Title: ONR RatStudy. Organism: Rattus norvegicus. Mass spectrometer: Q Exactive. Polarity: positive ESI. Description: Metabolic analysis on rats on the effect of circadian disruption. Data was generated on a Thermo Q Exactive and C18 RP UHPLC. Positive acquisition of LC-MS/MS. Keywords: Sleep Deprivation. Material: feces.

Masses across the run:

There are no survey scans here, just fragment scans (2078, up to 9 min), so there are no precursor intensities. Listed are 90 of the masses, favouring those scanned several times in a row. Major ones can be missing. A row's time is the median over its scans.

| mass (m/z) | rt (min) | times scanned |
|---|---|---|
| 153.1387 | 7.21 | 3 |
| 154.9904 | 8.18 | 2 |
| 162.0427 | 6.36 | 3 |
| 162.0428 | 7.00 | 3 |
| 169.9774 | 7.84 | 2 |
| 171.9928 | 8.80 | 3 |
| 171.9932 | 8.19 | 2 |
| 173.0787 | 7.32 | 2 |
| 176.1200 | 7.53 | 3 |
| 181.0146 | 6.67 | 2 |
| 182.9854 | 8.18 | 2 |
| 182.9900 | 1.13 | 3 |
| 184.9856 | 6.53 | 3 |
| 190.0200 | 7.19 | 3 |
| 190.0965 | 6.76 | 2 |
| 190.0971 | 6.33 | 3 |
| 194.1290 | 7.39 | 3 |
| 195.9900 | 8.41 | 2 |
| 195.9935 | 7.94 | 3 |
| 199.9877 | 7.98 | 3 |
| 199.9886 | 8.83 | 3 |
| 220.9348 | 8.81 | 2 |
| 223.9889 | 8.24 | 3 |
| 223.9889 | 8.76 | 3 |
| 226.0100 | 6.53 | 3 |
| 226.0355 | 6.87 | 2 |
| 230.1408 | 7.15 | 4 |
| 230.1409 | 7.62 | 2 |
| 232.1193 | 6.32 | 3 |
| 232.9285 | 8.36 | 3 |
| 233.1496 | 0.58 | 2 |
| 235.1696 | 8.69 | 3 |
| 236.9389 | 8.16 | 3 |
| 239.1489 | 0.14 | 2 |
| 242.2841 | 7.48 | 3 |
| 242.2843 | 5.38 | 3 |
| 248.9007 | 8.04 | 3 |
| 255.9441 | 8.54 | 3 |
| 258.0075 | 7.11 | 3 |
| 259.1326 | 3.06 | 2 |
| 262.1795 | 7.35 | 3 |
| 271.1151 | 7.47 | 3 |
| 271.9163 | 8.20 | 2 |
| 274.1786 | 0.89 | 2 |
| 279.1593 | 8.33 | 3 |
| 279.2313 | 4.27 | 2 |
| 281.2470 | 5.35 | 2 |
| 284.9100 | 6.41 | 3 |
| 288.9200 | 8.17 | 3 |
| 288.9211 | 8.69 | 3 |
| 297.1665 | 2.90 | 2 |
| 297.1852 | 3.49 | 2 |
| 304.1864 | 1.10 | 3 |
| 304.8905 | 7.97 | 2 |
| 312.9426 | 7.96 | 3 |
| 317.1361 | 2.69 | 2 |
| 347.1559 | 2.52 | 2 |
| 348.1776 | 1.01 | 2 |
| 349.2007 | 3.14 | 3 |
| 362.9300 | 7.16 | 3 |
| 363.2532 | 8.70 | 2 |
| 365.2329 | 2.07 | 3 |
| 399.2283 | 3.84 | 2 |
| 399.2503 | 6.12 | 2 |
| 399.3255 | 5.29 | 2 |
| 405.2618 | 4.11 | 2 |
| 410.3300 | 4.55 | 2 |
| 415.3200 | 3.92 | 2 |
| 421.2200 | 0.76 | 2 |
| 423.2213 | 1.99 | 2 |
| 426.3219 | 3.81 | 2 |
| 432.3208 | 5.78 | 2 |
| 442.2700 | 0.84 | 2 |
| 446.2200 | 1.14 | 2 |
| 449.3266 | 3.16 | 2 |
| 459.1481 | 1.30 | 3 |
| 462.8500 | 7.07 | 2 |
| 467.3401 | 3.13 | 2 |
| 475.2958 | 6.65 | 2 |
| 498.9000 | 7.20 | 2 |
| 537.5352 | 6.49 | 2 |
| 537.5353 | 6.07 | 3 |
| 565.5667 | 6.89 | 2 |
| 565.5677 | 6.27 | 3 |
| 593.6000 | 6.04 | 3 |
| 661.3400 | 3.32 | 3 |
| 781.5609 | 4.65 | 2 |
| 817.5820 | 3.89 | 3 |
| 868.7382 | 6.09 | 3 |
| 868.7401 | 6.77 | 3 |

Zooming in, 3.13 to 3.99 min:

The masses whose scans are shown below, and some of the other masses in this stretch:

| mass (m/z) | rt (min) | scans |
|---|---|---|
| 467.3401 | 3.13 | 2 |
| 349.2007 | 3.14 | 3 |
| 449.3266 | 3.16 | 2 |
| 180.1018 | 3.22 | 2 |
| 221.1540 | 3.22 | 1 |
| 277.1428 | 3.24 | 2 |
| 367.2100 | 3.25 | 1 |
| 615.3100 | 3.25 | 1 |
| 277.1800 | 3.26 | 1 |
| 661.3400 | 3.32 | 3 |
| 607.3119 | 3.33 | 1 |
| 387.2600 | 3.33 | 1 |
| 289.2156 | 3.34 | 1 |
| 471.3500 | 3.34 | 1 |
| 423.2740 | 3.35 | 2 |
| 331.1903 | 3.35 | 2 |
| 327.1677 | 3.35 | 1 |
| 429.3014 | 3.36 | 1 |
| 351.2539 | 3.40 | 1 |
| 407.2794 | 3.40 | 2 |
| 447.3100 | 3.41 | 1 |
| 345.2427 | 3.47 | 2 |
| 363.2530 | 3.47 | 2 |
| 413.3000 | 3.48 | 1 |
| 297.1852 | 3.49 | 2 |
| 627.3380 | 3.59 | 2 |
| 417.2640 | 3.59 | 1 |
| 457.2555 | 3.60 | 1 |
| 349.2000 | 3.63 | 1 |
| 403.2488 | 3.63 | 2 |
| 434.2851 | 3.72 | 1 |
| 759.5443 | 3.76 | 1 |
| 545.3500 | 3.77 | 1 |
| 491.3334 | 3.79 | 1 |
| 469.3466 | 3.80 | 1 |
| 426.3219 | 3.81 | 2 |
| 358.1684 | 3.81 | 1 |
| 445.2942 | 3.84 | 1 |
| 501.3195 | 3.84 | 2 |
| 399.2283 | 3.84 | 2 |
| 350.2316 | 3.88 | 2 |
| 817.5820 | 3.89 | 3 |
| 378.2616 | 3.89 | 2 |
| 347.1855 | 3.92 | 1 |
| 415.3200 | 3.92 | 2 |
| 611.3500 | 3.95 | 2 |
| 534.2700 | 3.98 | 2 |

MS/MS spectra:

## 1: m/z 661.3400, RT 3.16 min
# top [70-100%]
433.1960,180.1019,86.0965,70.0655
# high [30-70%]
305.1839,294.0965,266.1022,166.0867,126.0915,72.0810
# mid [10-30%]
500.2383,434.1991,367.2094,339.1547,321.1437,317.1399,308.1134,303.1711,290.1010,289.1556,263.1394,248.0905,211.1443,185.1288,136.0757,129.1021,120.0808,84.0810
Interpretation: Ion formula probably C33H49N4O10+. A better scan would help confirm this. Estimated probability 0.50.
Annotated peaks: 70.0655 C4H8N+ | 72.0810 C4H10N+ | 84.0810 C5H10N+ | 86.0965 C5H12N+ | 120.0808 C8H10N+ | 126.0915 C7H12NO+ | 129.1021 C6H13N2O+ | 136.0757 C8H10NO+ | 166.0867 C9H12NO2+ | 180.1019 C10H14NO2+ | 185.1288 C9H17N2O2+ | 211.1443 C11H19N2O2+ | 263.1394 C14H19N2O3+ | 266.1022 C13H16NO5+ | 289.1556 C16H21N2O3+ | 294.0965 C14H16NO6+ | 303.1711 C17H23N2O3+ | 308.1134 C15H18NO6+ | 321.1437 C16H21N2O5+ | 339.1547 C16H23N2O6+ | 500.2383 C26H34N3O7+

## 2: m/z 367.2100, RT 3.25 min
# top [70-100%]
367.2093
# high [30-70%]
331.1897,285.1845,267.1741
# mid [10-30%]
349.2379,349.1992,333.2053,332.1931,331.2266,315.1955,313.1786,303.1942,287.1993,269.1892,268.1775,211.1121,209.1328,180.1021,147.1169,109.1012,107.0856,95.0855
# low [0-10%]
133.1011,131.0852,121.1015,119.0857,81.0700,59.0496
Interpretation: Ion C20H31O6+, likely [M+H]+ of C20H30O6; structure open. A better scan would help confirm this. Estimated probability 0.74.
Annotated peaks: 59.0496 C3H7O+ | 81.0700 C6H9+ | 95.0855 C7H11+ | 107.0856 C8H11+ | 109.1012 C8H13+ | 119.0857 C9H11+ | 121.1015 C9H13+ | 131.0852 C10H11+ | 133.1011 C10H13+ | 147.1169 C11H15+ | 267.1741 C19H23O+ | 269.1892 C19H25O+ | 285.1845 C19H25O2+ | 287.1993 C19H27O2+ (loss of CH4O4) | 303.1942 C19H27O3+ (loss of CH2O2 + H2O) | 313.1786 C20H25O3+ (loss of 3 H2O) | 331.1897 C20H27O4+ (loss of 2 H2O) | 349.1992 C20H29O5+ (loss of H2O) | 367.2093 precursor

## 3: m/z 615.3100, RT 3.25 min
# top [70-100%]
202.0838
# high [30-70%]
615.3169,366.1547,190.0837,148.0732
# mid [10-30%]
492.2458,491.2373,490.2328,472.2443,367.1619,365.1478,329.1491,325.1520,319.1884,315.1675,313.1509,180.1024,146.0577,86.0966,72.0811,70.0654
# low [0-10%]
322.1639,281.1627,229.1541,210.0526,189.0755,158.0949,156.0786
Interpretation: [M+Na]+ of C33H44N4O6; best candidate, uncertain: Urobilinogen, CCC1=C(C)C(Cc2[nH]c(Cc3[nH]c(CC4NC(=O)C(C)=C4CC)c(C)c3CCC(=O)O)c(CCC(=O)O)c2C)NC1=O. Estimated probability 0.61. Likely class: Tetrapyrroles and derivatives.
Annotated peaks: 70.0654 C4H8N+ | 72.0811 C4H10N+ | 86.0966 C5H12N+ | 146.0577 C7H9NNaO+ | 148.0732 C7H11NNaO+ | 156.0786 C9H11NNa+ | 158.0949 C9H13NNa+ | 180.1024 C10H14NO2+ | 190.0837 C9H13NNaO2+ | 202.0838 C10H13NNaO2+ | 210.0526 C11H9NNaO2+ | 229.1541 C11H21N2O3+ | 491.2373 C26H34N3NaO5+• | 492.2458 C26H35N3NaO5+ | 615.3169 precursor
Possible structures for C33H44N4O6 [M+Na]+ (probability): Urobilinogen, CCC1=C(C)C(Cc2[nH]c(Cc3[nH]c(CC4NC(=O)C(C)=C4CC)c(C)c3CCC(=O)O)c(CCC(=O)O)c2C)NC1=O, p=0.61 | CCC1=C(C)C(Cc2[nH]c(Cc3[nH]c(CC4NC(=O)C(CC)=C4C)c(C)c3CCC(=O)O)c(CCC(=O)O)c2C)NC1=O, p=0.04 | other, p=0.35

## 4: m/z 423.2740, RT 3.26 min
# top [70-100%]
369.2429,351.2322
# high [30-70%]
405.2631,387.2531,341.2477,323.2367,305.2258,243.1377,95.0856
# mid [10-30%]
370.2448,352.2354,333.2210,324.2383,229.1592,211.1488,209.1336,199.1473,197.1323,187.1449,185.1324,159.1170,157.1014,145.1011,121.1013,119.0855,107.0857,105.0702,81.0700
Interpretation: Losses from the precursor: H2O to 405.2631, 2 H2O to 387.2531, 3 H2O to 369.2429. By mass alone: 159.1170 C12H15+, 157.1014 C12H13+, 145.1011 C11H13+, 121.1013 C9H13+, 119.0855 C9H11+, 107.0857 C8H11+, 105.0702 C8H9+, 95.0856 C7H11+, 81.0700 C6H9+. No formula scored well. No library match.

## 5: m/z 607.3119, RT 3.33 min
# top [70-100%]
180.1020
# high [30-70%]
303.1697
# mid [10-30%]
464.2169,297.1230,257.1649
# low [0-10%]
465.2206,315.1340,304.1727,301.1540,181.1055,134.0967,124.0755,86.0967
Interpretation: Ion C33H43N4O7+, likely [M+H]+ of C33H42N4O7; structure open. Estimated probability 0.90. Likely class: Tetrapyrroles and derivatives.
Annotated peaks: 86.0967 C5H12N+ | 124.0755 C7H10NO+ | 134.0967 C9H12N+ | 180.1020 C10H14NO2+ | 257.1649 C16H21N2O+ | 297.1230 C17H17N2O3+ | 301.1540 C17H21N2O3+ | 303.1697 C17H23N2O3+ | 315.1340 C17H19N2O4+ | 464.2169 C26H30N3O5+

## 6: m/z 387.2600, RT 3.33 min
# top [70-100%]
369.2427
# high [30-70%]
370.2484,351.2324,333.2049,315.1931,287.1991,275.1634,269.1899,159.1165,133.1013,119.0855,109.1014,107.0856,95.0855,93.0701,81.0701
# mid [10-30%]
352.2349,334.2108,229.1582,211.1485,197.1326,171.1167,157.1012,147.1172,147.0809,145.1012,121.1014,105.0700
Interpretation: By mass alone: 171.1167 C13H15+, 159.1165 C12H15+, 157.1012 C12H13+, 147.1172 C11H15+, 145.1012 C11H13+, 133.1013 C10H13+, 121.1014 C9H13+, 119.0855 C9H11+, 109.1014 C8H13+, 107.0856 C8H11+, 105.0700 C8H9+, 95.0855 C7H11+, 93.0701 C7H9+, 81.0701 C6H9+. No formula scored well. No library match.

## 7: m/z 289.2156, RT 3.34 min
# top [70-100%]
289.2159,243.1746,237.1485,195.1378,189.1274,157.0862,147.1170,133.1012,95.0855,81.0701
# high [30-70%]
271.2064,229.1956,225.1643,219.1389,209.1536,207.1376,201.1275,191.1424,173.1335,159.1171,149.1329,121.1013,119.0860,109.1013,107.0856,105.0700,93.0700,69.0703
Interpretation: The ion is C19H29O2+. Estimated probability 1.00.
Annotated peaks: 69.0703 C5H9+ | 81.0701 C6H9+ | 93.0700 C7H9+ | 95.0855 C7H11+ | 105.0700 C8H9+ | 107.0856 C8H11+ | 109.1013 C8H13+ | 119.0860 C9H11+ | 121.1013 C9H13+ | 133.1012 C10H13+ | 147.1170 C11H15+ | 149.1329 C11H17+ | 159.1171 C12H15+ | 173.1335 C13H17+ | 189.1274 C13H17O+ | 191.1424 C13H19O+ (loss of C6H10O) | 195.1378 C12H19O2+ (loss of C7H10) | 201.1275 C14H17O+ (loss of C5H12O) | 207.1376 C13H19O2+ (loss of C6H10) | 209.1536 C13H21O2+ (loss of C6H8) | 219.1389 C14H19O2+ (loss of C5H10) | 225.1643 C17H21+ | 229.1956 C17H25+ (loss of C2H4O2) | 243.1746 C17H23O+ (loss of C2H6O) | 271.2064 C19H27O+ (loss of H2O) | 289.2159 precursor

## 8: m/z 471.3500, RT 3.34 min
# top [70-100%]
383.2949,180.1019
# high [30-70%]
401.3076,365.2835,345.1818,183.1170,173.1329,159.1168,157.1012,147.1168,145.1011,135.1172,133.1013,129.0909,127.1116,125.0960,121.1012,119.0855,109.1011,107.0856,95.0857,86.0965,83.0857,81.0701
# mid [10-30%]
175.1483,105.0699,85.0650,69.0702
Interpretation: By mass alone: 173.1329 C13H17+, 159.1168 C12H15+, 157.1012 C12H13+, 147.1168 C11H15+, 145.1011 C11H13+, 135.1172 C10H15+, 133.1013 C10H13+, 121.1012 C9H13+, 119.0855 C9H11+, 109.1011 C8H13+, 107.0856 C8H11+, 105.0699 C8H9+, 95.0857 C7H11+, 86.0965 C5H12N+, 83.0857 C6H11+, 81.0701 C6H9+, 69.0702 C5H9+. Often a marker: 86.0965 (leucine or isoleucine immonium); isomers are possible. No formula scored well. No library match.

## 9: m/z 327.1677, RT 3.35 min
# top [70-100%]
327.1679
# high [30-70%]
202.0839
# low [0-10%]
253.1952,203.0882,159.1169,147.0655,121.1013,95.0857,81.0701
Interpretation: By mass alone: 159.1169 C12H15+, 95.0857 C7H11+. No formula scored well. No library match.

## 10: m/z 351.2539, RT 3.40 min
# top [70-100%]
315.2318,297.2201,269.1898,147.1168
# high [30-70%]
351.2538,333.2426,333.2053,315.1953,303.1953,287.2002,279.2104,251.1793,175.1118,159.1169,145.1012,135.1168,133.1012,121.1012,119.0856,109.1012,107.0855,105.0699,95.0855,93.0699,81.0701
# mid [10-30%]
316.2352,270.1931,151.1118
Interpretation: Ion C21H35O4+, likely [M+H]+ of C21H34O4; structure open. Estimated probability 0.92. Likely class: Steroids and steroid derivatives.
Annotated peaks: 81.0701 C6H9+ | 93.0699 C7H9+ | 95.0855 C7H11+ | 105.0699 C8H9+ | 107.0855 C8H11+ | 109.1012 C8H13+ | 119.0856 C9H11+ | 121.1012 C9H13+ | 133.1012 C10H13+ | 135.1168 C10H15+ | 145.1012 C11H13+ | 147.1168 C11H15+ | 151.1118 C10H15O+ | 159.1169 C12H15+ | 175.1118 C12H15O+ | 251.1793 C19H23+ | 269.1898 C19H25O+ | 279.2104 C21H27+ | 287.2002 C19H27O2+ | 297.2201 C21H29O+ (loss of 3 H2O) | 303.1953 C19H27O3+ | 315.2318 C21H31O2+ (loss of 2 H2O) | 333.2426 C21H33O3+ (loss of H2O) | 351.2538 precursor
Possible structures for C21H34O4 [M+H]+ (probability): 3alpha,20alpha,21-Trihydroxy-5beta-pregnane-11-one, CC12CC(=O)C3C(CCC4CC(O)CCC43C)C1CCC2C(O)CO, p=0.30 | Pregnanetriolone, CC(O)C1(O)CCC2C3CCC4CC(O)CCC4(C)C3C(=O)CC21C, p=0.07 | other, p=0.63

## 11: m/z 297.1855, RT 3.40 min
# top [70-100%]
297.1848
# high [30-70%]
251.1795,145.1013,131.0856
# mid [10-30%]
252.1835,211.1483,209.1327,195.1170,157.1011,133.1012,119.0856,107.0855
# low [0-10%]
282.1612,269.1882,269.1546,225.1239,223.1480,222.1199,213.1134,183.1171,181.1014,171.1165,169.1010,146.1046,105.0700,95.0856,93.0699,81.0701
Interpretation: The ion is C20H25O2+. Estimated probability 1.00.
Annotated peaks: 81.0701 C6H9+ | 93.0699 C7H9+ | 95.0856 C7H11+ | 105.0700 C8H9+ | 107.0855 C8H11+ | 119.0856 C9H11+ | 131.0856 C10H11+ | 133.1012 C10H13+ | 145.1013 C11H13+ | 157.1011 C12H13+ | 169.1010 C13H13+ | 171.1165 C13H15+ | 181.1014 C14H13+ | 183.1171 C14H15+ | 195.1170 C15H15+ | 209.1327 C16H17+ (loss of C4H8O2) | 211.1483 C16H19+ (loss of C4H6O2) | 223.1480 C17H19+ (loss of C3H6O2) | 251.1795 C19H23+ (loss of CH2O2) | 269.1546 C18H21O2+ (loss of C2H4) | 282.1612 C19H22O2+• | 297.1848 precursor

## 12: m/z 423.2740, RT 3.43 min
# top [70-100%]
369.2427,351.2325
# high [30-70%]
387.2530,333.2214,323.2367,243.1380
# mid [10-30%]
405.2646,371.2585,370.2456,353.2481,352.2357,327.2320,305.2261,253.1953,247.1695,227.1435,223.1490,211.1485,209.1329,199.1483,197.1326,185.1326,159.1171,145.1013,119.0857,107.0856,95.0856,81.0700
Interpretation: Ion C24H39O6+, likely [M+H]+ of C24H38O6; structure open. Estimated probability 0.96. Likely class: Steroids and steroid derivatives.
Annotated peaks: 81.0700 C6H9+ | 95.0856 C7H11+ | 107.0856 C8H11+ | 119.0857 C9H11+ | 145.1013 C11H13+ | 159.1171 C12H15+ | 185.1326 C14H17+ | 197.1326 C15H17+ | 199.1483 C15H19+ | 209.1329 C16H17+ | 211.1485 C16H19+ | 223.1490 C17H19+ | 227.1435 C16H19O+ | 247.1695 C16H23O2+ | 305.2261 C23H29+ | 323.2367 C23H31O+ | 327.2320 C22H31O2+ | 333.2214 C24H29O+ | 351.2325 C24H31O2+ | 369.2427 C24H33O3+ (loss of 3 H2O) | 387.2530 C24H35O4+ (loss of 2 H2O) | 405.2646 C24H37O5+ (loss of H2O)
Possible structures for C24H38O6 [M+H]+ (probability): CC(CCC(=O)O)C1CCC2C3C(=O)C(O)C4CC(O)CCC4(C)C3CC(O)C12C, p=0.09 | CC(CCC(=O)O)C1CCC2C3C(O)CC4CC(O)CCC4(C)C3C(=O)C(O)C12C, p=0.08 | other, p=0.83

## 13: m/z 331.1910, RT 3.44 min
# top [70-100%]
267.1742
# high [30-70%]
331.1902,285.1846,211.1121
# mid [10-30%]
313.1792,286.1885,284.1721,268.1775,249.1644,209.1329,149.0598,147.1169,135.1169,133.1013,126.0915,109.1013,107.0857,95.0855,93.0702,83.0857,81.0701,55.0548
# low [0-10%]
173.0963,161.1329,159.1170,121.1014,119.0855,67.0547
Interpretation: Ion C20H27O4+, likely [M+H]+ of C20H26O4; structure open. Estimated probability 0.83.
Annotated peaks: 55.0548 C4H7+ | 67.0547 C5H7+ | 81.0701 C6H9+ | 83.0857 C6H11+ | 93.0702 C7H9+ | 95.0855 C7H11+ | 107.0857 C8H11+ | 109.1013 C8H13+ | 119.0855 C9H11+ | 121.1014 C9H13+ | 133.1013 C10H13+ | 135.1169 C10H15+ | 147.1169 C11H15+ | 149.0598 C9H9O2+ | 159.1170 C12H15+ | 161.1329 C12H17+ | 173.0963 C12H13O+ | 209.1329 C16H17+ | 211.1121 C15H15O+ | 249.1644 C19H21+ | 267.1742 C19H23O+ (loss of CH2O2 + H2O) | 285.1846 C19H25O2+ (loss of CH2O2) | 313.1792 C20H25O3+ (loss of H2O) | 331.1902 precursor
Possible structures for C20H26O4 [M+H]+ (probability): 15-Hydroxy-7-oxodehydroabietic acid, CC(C)(O)c1ccc2c(c1)C(=O)CC1C(C)(C(=O)O)CCCC21C, p=0.35 | C=C1C(=O)C23CCC4C(C)(C(=O)O)CCCC4(C)C2=CCC1(O)C3, p=0.09 | C=C(CO)c1ccc2c(c1)C(O)CC1C(C)(C(=O)O)CCCC21C, p=0.07 | C=C1C(=O)C23CC1CC=C2C1(C)CCCC(C)(C(=O)O)C1C(O)C3, p=0.04 | other, p=0.45

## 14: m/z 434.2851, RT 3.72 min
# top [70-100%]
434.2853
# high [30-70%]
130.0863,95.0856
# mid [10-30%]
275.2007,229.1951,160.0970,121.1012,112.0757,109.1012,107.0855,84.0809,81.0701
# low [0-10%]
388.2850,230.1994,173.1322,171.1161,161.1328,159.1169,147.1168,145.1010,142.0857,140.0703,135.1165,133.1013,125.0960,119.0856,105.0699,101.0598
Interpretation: By mass alone: 173.1322 C13H17+, 161.1328 C12H17+, 159.1169 C12H15+, 147.1168 C11H15+, 145.1010 C11H13+, 135.1165 C10H15+, 133.1013 C10H13+, 121.1012 C9H13+, 119.0856 C9H11+, 109.1012 C8H13+, 107.0855 C8H11+, 105.0699 C8H9+, 95.0856 C7H11+, 84.0809 C5H10N+, 81.0701 C6H9+. Often a marker: 84.0809 (lysine or pipecolate immonium); isomers are possible. No formula scored well. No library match.

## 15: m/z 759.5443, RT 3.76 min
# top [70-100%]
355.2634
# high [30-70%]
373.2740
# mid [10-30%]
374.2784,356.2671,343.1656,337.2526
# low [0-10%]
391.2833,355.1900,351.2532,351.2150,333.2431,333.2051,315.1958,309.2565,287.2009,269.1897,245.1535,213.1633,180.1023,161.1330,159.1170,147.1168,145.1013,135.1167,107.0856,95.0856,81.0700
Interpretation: By mass alone: 161.1330 C12H17+, 159.1170 C12H15+, 147.1168 C11H15+, 145.1013 C11H13+, 135.1167 C10H15+, 107.0856 C8H11+, 81.0700 C6H9+. No formula scored well. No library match.

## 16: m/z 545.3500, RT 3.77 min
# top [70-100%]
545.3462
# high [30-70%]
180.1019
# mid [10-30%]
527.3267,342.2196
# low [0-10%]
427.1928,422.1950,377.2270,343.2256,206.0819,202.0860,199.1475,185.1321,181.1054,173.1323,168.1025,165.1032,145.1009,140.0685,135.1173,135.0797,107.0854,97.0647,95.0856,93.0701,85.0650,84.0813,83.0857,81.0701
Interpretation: By mass alone: 95.0856 C7H11+, 93.0701 C7H9+, 84.0813 C5H10N+, 83.0857 C6H11+, 81.0701 C6H9+. No formula scored well. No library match.

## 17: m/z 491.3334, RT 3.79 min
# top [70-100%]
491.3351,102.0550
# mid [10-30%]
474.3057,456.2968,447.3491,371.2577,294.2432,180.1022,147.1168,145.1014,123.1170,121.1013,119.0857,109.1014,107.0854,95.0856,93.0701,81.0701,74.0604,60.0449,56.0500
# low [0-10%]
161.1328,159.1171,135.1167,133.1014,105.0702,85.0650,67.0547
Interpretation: The ion is C27H48NaO6+. Another ion of the same compound would help confirm this.

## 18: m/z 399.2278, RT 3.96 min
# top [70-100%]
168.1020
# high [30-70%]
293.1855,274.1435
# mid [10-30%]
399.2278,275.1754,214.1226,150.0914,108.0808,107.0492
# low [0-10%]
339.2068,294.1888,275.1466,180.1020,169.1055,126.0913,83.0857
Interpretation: Ion C23H31N2O4+, likely [M+H]+ of C23H30N2O4; structure open. Estimated probability 0.84.
Annotated peaks: 83.0857 C6H11+ | 107.0492 C7H7O+ | 108.0808 C7H10N+ | 126.0913 C7H12NO+ | 150.0914 C9H12NO+ | 168.1020 C9H14NO2+ | 180.1020 C10H14NO2+ | 214.1226 C14H16NO+ | 274.1435 C16H20NO3+ | 275.1754 C16H23N2O2+ | 293.1855 C16H25N2O3+ | 339.2068 C21H27N2O2+ (loss of C2H4O2) | 399.2278 precursor

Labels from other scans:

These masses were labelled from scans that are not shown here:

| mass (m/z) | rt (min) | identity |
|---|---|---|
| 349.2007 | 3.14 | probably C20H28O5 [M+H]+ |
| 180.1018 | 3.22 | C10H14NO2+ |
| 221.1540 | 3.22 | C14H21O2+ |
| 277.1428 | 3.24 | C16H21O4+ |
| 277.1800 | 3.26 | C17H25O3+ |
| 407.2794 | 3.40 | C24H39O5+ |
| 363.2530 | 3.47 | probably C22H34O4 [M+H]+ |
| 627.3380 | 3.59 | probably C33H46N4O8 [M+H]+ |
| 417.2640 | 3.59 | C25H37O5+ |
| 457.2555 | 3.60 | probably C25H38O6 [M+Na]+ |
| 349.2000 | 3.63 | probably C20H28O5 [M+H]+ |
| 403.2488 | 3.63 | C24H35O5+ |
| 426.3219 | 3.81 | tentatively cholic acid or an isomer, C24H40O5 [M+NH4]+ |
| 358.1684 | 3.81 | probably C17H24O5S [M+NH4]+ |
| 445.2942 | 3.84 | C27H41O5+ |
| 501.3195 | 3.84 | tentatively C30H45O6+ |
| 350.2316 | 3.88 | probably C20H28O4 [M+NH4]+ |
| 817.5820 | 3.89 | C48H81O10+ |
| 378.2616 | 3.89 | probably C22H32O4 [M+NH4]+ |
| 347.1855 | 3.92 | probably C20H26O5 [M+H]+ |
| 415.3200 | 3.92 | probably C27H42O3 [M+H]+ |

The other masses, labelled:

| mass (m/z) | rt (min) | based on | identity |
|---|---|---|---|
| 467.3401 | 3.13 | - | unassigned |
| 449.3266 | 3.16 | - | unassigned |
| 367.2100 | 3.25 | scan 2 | probably C20H30O6 [M+H]+ |
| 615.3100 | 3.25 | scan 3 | tentatively Urobilinogen, C33H44N4O6 [M+Na]+ |
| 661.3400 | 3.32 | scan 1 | tentatively C33H49N4O10+ |
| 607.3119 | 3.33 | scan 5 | probably C33H42N4O7 [M+H]+ |
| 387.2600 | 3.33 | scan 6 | unassigned |
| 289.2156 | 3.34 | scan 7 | C19H29O2+ |
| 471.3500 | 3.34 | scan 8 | unassigned |
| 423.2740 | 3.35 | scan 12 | probably C24H38O6 [M+H]+ |
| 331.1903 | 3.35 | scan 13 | probably C20H26O4 [M+H]+ |
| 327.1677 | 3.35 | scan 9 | unassigned |
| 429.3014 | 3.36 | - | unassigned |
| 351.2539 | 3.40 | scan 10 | probably C21H34O4 [M+H]+ |
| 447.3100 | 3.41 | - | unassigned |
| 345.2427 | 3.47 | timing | probably [M+H-H2O]+ of the molecule that gives 363.2530 (C22H34O4) |
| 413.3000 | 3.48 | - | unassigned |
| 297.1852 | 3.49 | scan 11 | C20H25O2+ |
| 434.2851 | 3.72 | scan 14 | unassigned |
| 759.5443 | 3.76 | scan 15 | unassigned |
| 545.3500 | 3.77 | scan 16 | unassigned |
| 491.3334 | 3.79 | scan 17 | probably C27H48NaO6+ |
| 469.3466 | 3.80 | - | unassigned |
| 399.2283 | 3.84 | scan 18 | probably C23H30N2O4 [M+H]+ |
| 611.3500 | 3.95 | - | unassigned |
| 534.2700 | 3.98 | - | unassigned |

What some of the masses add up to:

- At 3.47 min, 2 masses probably come from one molecule, C22H34O4: 363.2530 [M+H]+ and 345.2427 [M+H-H2O]+.